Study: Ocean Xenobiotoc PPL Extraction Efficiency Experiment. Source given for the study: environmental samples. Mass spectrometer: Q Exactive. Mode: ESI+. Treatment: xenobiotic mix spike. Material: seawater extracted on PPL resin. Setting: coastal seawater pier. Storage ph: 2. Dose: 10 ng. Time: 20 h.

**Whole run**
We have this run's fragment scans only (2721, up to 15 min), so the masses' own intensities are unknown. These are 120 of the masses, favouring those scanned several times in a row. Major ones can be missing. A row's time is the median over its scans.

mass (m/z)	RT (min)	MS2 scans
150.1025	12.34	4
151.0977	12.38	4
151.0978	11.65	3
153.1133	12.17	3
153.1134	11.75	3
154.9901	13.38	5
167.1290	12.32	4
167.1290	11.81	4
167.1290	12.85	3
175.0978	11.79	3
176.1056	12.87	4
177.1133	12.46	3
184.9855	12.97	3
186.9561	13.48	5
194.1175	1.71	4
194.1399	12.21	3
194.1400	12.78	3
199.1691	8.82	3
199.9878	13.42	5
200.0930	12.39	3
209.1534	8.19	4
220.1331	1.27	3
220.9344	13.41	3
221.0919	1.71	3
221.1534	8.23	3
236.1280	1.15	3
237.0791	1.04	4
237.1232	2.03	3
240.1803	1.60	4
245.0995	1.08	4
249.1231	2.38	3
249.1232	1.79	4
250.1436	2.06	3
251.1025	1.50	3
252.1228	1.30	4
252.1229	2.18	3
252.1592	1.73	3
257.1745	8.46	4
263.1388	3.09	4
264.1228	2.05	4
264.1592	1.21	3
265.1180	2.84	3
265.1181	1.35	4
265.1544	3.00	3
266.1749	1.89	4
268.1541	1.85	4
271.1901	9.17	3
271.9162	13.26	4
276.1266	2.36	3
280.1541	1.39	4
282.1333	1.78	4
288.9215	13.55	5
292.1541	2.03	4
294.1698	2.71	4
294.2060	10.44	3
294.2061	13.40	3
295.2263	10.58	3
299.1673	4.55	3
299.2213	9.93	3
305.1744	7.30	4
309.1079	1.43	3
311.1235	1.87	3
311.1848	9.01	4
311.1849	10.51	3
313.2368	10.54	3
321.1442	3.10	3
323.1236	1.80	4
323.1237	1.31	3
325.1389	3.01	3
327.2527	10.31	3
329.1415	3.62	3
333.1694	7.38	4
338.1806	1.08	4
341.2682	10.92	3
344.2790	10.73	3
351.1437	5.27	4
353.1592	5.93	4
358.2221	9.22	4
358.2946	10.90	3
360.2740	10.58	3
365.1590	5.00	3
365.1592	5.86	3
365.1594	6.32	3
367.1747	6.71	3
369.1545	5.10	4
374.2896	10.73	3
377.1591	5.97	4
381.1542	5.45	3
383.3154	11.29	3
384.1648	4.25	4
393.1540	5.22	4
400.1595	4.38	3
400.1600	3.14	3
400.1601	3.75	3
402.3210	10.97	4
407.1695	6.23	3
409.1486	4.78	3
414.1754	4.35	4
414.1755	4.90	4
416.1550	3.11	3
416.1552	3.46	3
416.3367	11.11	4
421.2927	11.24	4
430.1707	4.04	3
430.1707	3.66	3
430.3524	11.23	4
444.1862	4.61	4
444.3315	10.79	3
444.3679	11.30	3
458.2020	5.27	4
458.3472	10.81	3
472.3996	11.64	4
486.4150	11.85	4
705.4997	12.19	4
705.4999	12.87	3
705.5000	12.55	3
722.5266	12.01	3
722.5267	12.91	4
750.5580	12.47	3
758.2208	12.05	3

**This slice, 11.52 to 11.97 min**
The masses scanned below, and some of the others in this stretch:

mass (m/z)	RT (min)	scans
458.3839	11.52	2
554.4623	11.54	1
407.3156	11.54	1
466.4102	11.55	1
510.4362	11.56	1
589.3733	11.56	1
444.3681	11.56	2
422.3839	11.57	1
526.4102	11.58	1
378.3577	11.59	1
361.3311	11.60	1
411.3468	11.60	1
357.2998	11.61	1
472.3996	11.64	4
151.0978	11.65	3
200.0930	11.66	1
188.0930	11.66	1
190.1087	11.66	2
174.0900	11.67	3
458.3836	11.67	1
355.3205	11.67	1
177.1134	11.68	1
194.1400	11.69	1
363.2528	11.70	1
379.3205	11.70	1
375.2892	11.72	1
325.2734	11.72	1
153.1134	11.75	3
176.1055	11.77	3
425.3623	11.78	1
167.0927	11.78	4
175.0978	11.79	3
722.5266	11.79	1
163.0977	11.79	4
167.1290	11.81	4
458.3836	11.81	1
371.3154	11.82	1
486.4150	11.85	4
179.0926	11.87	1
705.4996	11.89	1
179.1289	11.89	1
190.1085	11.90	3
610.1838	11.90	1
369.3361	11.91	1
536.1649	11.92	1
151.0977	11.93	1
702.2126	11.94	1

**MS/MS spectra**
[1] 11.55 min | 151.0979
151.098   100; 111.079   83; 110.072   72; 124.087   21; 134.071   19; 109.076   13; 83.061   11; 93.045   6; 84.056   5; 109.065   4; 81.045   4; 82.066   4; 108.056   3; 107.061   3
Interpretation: The ion is C7H11N4+. Estimated probability 0.99.
Peak formulas, by exact mass:
- 81.045 C4H5N2+
- 82.066 C5H8N+
- 83.061 C4H7N2+
- 84.056 C3H6N3+
- 93.045 C5H5N2+
- 109.076 C6H9N2+
- 110.072 C5H8N3+
- 124.087 C6H10N3+
- 134.071 C7H8N3+
- 151.098 precursor

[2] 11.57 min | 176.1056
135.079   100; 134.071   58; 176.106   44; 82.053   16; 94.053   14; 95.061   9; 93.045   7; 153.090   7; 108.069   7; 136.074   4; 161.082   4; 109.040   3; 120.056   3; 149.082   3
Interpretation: Small ions: 134.071 C7H8N3+. No formula scored well. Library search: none.

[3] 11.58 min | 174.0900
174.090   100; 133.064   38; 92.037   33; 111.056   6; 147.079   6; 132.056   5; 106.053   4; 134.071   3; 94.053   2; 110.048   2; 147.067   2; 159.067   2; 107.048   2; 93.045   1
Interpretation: Precursor loses HCN to 147.079. Small ions: 134.071 C7H8N3+, 132.056 C7H6N3+. No formula scored well. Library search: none.

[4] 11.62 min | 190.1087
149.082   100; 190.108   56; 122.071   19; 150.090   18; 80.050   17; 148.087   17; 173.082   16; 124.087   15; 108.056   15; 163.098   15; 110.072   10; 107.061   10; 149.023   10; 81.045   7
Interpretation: The ion is C9H12N5+. Estimated probability 0.99.
Peak formulas, by exact mass:
- 80.050 C5H6N+
- 81.045 C4H5N2+
- 107.061 C6H7N2+
- 108.056 C5H6N3+
- 110.072 C5H8N3+
- 122.071 C6H8N3+
- 124.087 C6H10N3+
- 148.087 C8H10N3+
- 149.082 C7H9N4+
- 150.090 C7H10N4+•
- 163.098 C8H11N4+
- 173.082 C9H9N4+
- 190.108 precursor

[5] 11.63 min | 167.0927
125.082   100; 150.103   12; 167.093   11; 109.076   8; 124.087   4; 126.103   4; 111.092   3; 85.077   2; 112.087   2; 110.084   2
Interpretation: Ion C7H11N4O+, likely [M+H]+ of C7H10N4O; structure open. Estimated probability 0.94. Likely class: Organonitrogen compounds.
Peak formulas, by exact mass:
- 109.076 C6H9N2+
- 124.087 C6H10N3+
- 125.082 C5H9N4+
- 167.093 precursor
Possible structures for C7H10N4O [M+H]+ (probability):
- CC(=O)Nc1nc(C)nc(C)n1 (in silico), p=0.06
- CC(=O)Nc1nnc(C)c(C)n1 (in silico), p=0.05
- N-[6-(methylamino)pyrimidin-4-yl]acetamide, CNc1cc(NC(C)=O)ncn1, p=0.04
- something else, p=0.85

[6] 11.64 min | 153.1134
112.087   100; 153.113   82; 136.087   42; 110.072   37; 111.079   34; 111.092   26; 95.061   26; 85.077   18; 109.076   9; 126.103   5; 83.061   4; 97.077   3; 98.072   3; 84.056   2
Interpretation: The ion is C7H13N4+. Estimated probability 1.00.
Peak formulas, by exact mass:
- 83.061 C4H7N2+
- 85.077 C4H9N2+
- 95.061 C5H7N2+
- 109.076 C6H9N2+
- 110.072 C5H8N3+
- 111.092 C6H11N2+
- 112.087 C5H10N3+
- 126.103 C6H12N3+
- 136.087 C7H10N3+
- 153.113 precursor

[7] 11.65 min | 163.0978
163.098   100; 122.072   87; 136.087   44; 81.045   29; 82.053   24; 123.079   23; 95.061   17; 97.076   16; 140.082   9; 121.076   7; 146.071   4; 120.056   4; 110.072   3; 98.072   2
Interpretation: The ion is C8H11N4+. Estimated probability 1.00.
Peak formulas, by exact mass:
- 81.045 C4H5N2+
- 95.061 C5H7N2+
- 97.076 C5H9N2+
- 120.056 C6H6N3+
- 121.076 C7H9N2+
- 122.072 C6H8N3+
- 123.079 C6H9N3+•
- 136.087 C7H10N3+
- 146.071 C8H8N3+
- 163.098 precursor

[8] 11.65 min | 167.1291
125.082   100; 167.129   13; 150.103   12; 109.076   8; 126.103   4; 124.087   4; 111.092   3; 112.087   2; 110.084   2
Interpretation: Ion C8H15N4+, likely [M+H]+ of C8H14N4; structure open. Estimated probability 0.89.
Peak formulas, by exact mass:
- 109.076 C6H9N2+
- 124.087 C6H10N3+
- 125.082 C5H9N4+
- 126.103 C6H12N3+
- 150.103 C8H12N3+
- 167.129 precursor

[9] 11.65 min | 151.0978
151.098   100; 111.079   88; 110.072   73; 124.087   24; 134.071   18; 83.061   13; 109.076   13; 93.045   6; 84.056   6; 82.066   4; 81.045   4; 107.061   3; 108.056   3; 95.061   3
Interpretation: The ion is C7H11N4+. Estimated probability 0.99.
Peak formulas, by exact mass:
- 81.045 C4H5N2+
- 82.066 C5H8N+
- 83.061 C4H7N2+
- 84.056 C3H6N3+
- 93.045 C5H5N2+
- 109.076 C6H9N2+
- 110.072 C5H8N3+
- 124.087 C6H10N3+
- 134.071 C7H8N3+
- 151.098 precursor

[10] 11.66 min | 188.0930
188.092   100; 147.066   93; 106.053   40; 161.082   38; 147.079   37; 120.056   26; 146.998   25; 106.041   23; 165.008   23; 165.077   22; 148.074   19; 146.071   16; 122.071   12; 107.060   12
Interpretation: The ion is C9H10N5+. Estimated probability 0.98.
Peak formulas, by exact mass:
- 106.041 C5H4N3+
- 106.053 C6H6N2+•
- 107.060 C6H7N2+
- 120.056 C6H6N3+
- 122.071 C6H8N3+
- 146.071 C8H8N3+
- 147.066 C7H7N4+
- 147.079 C8H9N3+•
- 148.074 C7H8N4+•
- 161.082 C8H9N4+
- 188.092 precursor

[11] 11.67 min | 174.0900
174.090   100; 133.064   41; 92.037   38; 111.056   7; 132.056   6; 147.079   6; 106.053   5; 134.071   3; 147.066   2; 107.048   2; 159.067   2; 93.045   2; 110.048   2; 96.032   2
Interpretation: Precursor loses HCN to 147.079. Small ions: 147.066 C7H7N4+, 134.071 C7H8N3+, 132.056 C7H6N3+. No formula scored well. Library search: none.

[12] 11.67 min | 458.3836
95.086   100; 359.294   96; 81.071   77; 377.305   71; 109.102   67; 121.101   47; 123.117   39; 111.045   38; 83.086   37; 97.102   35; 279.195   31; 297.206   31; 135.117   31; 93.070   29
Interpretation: Ion C26H52NO5+, likely [M+NH4]+ of C26H48O5; structure open. Estimated probability 0.97.
Peak formulas, by exact mass:
- 81.071 C6H9+
- 83.086 C6H11+
- 93.070 C7H9+
- 95.086 C7H11+
- 97.102 C7H13+
- 109.102 C8H13+
- 111.045 C6H7O2+
- 123.117 C9H15+
- 135.117 C10H15+
- 359.294 C24H39O2+
- 377.305 C24H41O3+

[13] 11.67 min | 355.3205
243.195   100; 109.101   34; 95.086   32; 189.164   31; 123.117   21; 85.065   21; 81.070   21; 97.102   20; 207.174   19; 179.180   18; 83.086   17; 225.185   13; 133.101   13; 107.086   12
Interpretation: The ion is C22H43O3+. Estimated probability 1.00.
Peak formulas, by exact mass:
- 81.070 C6H9+
- 83.086 C6H11+
- 85.065 C5H9O+
- 95.086 C7H11+
- 97.102 C7H13+
- 107.086 C8H11+
- 109.101 C8H13+
- 123.117 C9H15+
- 179.180 C13H23+
- 189.164 C14H21+
- 225.185 C14H25O2+
- 243.195 C14H27O3+

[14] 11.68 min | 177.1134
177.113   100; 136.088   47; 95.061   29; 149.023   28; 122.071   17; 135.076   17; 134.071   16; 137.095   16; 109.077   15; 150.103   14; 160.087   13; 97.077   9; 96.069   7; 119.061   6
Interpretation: The ion is C9H13N4+. Estimated probability 1.00.
Peak formulas, by exact mass:
- 95.061 C5H7N2+
- 97.077 C5H9N2+
- 109.077 C6H9N2+
- 119.061 C7H7N2+
- 122.071 C6H8N3+
- 134.071 C7H8N3+
- 136.088 C7H10N3+
- 137.095 C7H11N3+•
- 150.103 C8H12N3+
- 160.087 C9H10N3+
- 177.113 precursor

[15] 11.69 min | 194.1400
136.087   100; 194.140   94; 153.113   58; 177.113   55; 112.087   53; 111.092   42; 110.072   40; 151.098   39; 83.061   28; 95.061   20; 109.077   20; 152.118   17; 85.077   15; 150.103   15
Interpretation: The ion is C9H16N5+. Estimated probability 1.00.
Peak formulas, by exact mass:
- 83.061 C4H7N2+
- 85.077 C4H9N2+
- 95.061 C5H7N2+
- 109.077 C6H9N2+
- 110.072 C5H8N3+
- 111.092 C6H11N2+
- 112.087 C5H10N3+
- 136.087 C7H10N3+
- 150.103 C8H12N3+
- 151.098 C7H11N4+
- 152.118 C8H14N3+
- 153.113 C7H13N4+
- 194.140 precursor

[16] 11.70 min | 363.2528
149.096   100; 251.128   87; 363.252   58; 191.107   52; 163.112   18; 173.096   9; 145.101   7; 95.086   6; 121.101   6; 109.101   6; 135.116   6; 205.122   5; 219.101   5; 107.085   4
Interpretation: Ranked ion formulas (unconfirmed): C22H35O4+, score 0.85. Under C22H35O4+: fragments: 251.128 C14H19O4+, 191.107 C12H15O2+, 173.096 C12H13O+, 163.112 C11H15O+, 149.096 C10H13O+, 145.101 C11H13+, 135.116 C10H15+, 109.101 C8H13+, 107.085 C8H11+, 95.086 C7H11+. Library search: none.

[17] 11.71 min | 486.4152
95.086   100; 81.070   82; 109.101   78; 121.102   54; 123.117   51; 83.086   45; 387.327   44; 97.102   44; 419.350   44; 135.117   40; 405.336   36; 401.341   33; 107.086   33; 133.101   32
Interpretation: Ion C28H56NO5+, likely [M+NH4]+ of C28H52O5; structure open. Estimated probability 0.97.
Peak formulas, by exact mass:
- 81.070 C6H9+
- 83.086 C6H11+
- 95.086 C7H11+
- 97.102 C7H13+
- 107.086 C8H11+
- 109.101 C8H13+
- 123.117 C9H15+
- 135.117 C10H15+
- 387.327 C26H43O2+

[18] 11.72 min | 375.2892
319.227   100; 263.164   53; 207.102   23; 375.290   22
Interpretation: The ion is C24H39O3+. Estimated probability 0.98.
Peak formulas, by exact mass:
- 207.102 C12H15O3+
- 263.164 C16H23O3+
- 319.227 C20H31O3+
- 375.290 precursor

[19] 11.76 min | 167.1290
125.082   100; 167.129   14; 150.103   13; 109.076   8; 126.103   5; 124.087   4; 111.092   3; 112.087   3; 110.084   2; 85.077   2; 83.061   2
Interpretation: Ion C8H15N4+, likely [M+H]+ of C8H14N4; structure open. Estimated probability 0.89.
Peak formulas, by exact mass:
- 109.076 C6H9N2+
- 124.087 C6H10N3+
- 125.082 C5H9N4+
- 126.103 C6H12N3+
- 150.103 C8H12N3+
- 167.129 precursor

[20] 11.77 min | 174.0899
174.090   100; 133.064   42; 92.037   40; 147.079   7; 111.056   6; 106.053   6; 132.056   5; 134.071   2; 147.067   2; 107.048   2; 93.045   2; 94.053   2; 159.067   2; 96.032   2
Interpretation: Precursor loses HCN to 147.079. Small ions: 134.071 C7H8N3+, 132.056 C7H6N3+. No formula scored well. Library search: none.

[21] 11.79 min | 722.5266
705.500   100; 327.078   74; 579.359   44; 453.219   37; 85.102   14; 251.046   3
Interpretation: Best ion formula, uncertain: C45H73NO4P+. Estimated probability 0.51.
Peak formulas, by exact mass:
- 85.102 C6H13+
- 327.078 C18H16O4P+
- 453.219 C27H34O4P+
- 705.500 C45H70O4P+
Possible structures for C45H69O4P [M+NH4]+ (probability):
- tris(4-nonylphenyl) phosphate, CCCCCCCCCc1ccc(OP(=O)(Oc2ccc(CCCCCCCCC)cc2)Oc2ccc(CCCCCCCCC)cc2)cc1, p=0.20
- tris(2-nonylphenyl) phosphate, CCCCCCCCCc1ccccc1OP(=O)(Oc1ccccc1CCCCCCCCC)Oc1ccccc1CCCCCCCCC, p=0.05
- (3-nonylphenyl) bis(4-nonylphenyl) phosphate, CCCCCCCCCc1ccc(OP(=O)(Oc2ccc(CCCCCCCCC)cc2)Oc2cccc(CCCCCCCCC)c2)cc1, p=0.03
- CC(C)CCCCCCc1ccc(OP(=O)(Oc2ccc(CCCCCCC(C)C)cc2)Oc2ccc(CCCCCCC(C)C)cc2)cc1 (in silico), p=0.03
- something else, p=0.69

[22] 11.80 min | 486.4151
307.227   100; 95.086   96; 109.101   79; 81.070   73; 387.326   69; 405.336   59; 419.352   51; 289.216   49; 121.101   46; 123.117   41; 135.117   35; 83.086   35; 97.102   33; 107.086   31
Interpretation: Ion C28H56NO5+, likely [M+NH4]+ of C28H52O5; structure open. Estimated probability 0.96.
Peak formulas, by exact mass:
- 81.070 C6H9+
- 83.086 C6H11+
- 95.086 C7H11+
- 97.102 C7H13+
- 107.086 C8H11+
- 109.101 C8H13+
- 123.117 C9H15+
- 135.117 C10H15+
- 387.326 C26H43O2+
- 419.352 C27H47O3+

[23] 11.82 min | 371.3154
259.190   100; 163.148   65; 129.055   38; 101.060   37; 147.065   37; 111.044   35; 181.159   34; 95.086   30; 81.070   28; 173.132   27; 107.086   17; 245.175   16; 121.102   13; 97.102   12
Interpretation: Ion C22H43O4+, likely [M+H]+ of C22H42O4; structure open. Estimated probability 0.99. Likely class: Fatty Acyls.
Peak formulas, by exact mass:
- 81.070 C6H9+
- 95.086 C7H11+
- 97.102 C7H13+
- 101.060 C5H9O2+
- 107.086 C8H11+
- 111.044 C6H7O2+
- 129.055 C6H9O3+
- 147.065 C6H11O4+
- 163.148 C12H19+
- 173.132 C13H17+
- 181.159 C12H21O+
- 245.175 C13H25O4+
- 259.190 C14H27O4+

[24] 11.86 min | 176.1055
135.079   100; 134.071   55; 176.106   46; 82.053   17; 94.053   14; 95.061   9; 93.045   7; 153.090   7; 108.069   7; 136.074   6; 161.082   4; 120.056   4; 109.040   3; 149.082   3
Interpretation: Small ions: 134.071 C7H8N3+. No formula scored well. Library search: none.

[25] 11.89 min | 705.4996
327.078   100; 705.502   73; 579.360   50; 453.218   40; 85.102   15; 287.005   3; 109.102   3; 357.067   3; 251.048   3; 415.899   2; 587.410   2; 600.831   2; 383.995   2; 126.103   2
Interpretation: Best ion formula, uncertain: C45H70O4P+. Estimated probability 0.67.
Peak formulas, by exact mass:
- 85.102 C6H13+
- 327.078 C18H16O4P+
- 579.360 C36H52O4P+
- 705.502 precursor
Possible structures for C45H69O4P [M+H]+ (probability):
- tris(2-nonylphenyl) phosphate, CCCCCCCCCc1ccccc1OP(=O)(Oc1ccccc1CCCCCCCCC)Oc1ccccc1CCCCCCCCC, p=0.09
- tris[2-(7-methyloctyl)phenyl] phosphate, CC(C)CCCCCCc1ccccc1OP(=O)(Oc1ccccc1CCCCCCC(C)C)Oc1ccccc1CCCCCCC(C)C, p=0.07
- tris(4-nonylphenyl) phosphate, CCCCCCCCCc1ccc(OP(=O)(Oc2ccc(CCCCCCCCC)cc2)Oc2ccc(CCCCCCCCC)cc2)cc1, p=0.07
- CCCCCCC(C)(C)c1ccc(OP(=O)(Oc2ccc(C(C)(C)CCCCCC)cc2)Oc2ccc(C(C)(C)CCCCCC)cc2)cc1 (in silico), p=0.04
- something else, p=0.73

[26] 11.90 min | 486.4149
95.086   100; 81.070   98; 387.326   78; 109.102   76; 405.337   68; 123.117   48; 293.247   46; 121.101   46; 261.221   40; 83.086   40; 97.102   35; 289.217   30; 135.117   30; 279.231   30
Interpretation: Ion C28H56NO5+, likely [M+NH4]+ of C28H52O5; structure open. Estimated probability 0.96.
Peak formulas, by exact mass:
- 81.070 C6H9+
- 83.086 C6H11+
- 95.086 C7H11+
- 97.102 C7H13+
- 109.102 C8H13+
- 123.117 C9H15+
- 135.117 C10H15+
- 261.221 C18H29O+
- 387.326 C26H43O2+
- 405.337 C26H45O3+

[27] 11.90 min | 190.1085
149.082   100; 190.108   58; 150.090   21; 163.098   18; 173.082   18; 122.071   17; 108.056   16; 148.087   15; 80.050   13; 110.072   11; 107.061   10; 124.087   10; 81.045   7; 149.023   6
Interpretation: The ion is C9H12N5+. Estimated probability 0.99.
Peak formulas, by exact mass:
- 80.050 C5H6N+
- 81.045 C4H5N2+
- 107.061 C6H7N2+
- 108.056 C5H6N3+
- 110.072 C5H8N3+
- 122.071 C6H8N3+
- 124.087 C6H10N3+
- 148.087 C8H10N3+
- 149.082 C7H9N4+
- 150.090 C7H10N4+•
- 163.098 C8H11N4+
- 173.082 C9H9N4+
- 190.108 precursor

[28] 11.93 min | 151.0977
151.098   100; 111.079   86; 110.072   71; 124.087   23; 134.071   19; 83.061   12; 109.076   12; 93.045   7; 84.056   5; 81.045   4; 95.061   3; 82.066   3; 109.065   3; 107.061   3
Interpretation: The ion is C7H11N4+. Estimated probability 0.99.
Peak formulas, by exact mass:
- 81.045 C4H5N2+
- 83.061 C4H7N2+
- 84.056 C3H6N3+
- 93.045 C5H5N2+
- 95.061 C5H7N2+
- 109.076 C6H9N2+
- 110.072 C5H8N3+
- 124.087 C6H10N3+
- 134.071 C7H8N3+
- 151.098 precursor

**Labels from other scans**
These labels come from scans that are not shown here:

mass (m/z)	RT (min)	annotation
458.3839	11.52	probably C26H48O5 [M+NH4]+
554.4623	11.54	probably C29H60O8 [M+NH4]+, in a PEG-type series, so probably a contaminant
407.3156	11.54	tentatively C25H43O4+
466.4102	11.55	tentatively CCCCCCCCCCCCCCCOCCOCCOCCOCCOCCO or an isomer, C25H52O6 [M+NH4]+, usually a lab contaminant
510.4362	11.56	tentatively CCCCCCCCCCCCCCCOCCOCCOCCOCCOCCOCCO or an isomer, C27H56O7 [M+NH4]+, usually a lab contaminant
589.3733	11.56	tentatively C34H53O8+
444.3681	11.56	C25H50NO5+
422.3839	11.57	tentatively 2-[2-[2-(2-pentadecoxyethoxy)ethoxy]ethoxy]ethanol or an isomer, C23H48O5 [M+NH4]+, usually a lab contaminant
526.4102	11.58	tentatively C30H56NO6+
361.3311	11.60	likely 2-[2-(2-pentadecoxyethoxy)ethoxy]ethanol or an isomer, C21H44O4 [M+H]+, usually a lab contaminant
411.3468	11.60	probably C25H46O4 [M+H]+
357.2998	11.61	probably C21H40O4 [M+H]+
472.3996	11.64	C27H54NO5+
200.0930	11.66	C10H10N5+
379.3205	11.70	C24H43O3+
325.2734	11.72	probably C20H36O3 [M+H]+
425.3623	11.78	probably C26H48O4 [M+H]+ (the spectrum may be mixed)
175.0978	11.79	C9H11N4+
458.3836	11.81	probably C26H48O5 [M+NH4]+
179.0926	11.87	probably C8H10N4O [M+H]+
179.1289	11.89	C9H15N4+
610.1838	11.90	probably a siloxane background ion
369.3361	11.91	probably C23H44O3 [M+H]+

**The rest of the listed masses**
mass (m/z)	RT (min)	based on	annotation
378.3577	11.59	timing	probably [M+NH4]+ of the molecule that gives 361.3311 (likely 2-[2-(2-pentadecoxyethoxy)ethoxy]ethanol or an isomer), usually a lab contaminant
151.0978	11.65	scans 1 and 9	C7H11N4+
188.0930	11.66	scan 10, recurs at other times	C9H10N5+ (perhaps background, or a peak's tail)
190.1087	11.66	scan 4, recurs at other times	C9H12N5+ (perhaps background, or a peak's tail)
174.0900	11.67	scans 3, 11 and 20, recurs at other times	unlabelled (perhaps background, or a peak's tail)
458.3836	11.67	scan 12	probably C26H48O5 [M+NH4]+
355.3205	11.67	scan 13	C22H43O3+
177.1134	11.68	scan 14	C9H13N4+
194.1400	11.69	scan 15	C9H16N5+
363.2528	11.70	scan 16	unlabelled
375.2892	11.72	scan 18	C24H39O3+
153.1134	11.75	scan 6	C7H13N4+
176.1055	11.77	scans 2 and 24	unlabelled
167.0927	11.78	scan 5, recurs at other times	probably C7H10N4O [M+H]+ (perhaps background, or a peak's tail)
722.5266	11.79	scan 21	tentatively C45H73NO4P+
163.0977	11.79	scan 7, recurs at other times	C8H11N4+ (perhaps background, or a peak's tail)
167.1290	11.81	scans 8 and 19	probably C8H14N4 [M+H]+
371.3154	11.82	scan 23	probably C22H42O4 [M+H]+
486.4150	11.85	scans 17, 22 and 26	probably C28H52O5 [M+NH4]+
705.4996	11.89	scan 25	tentatively C45H70O4P+
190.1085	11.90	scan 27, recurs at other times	C9H12N5+ (perhaps background, or a peak's tail)
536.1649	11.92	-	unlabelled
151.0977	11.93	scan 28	C7H11N4+
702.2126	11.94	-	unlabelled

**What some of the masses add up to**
- At 11.60 min, 2 masses probably come from one molecule, likely 2-[2-(2-pentadecoxyethoxy)ethoxy]ethanol or an isomer (C21H44O4), usually a lab contaminant: 361.3311 [M+H]+ and 378.3577 [M+NH4]+.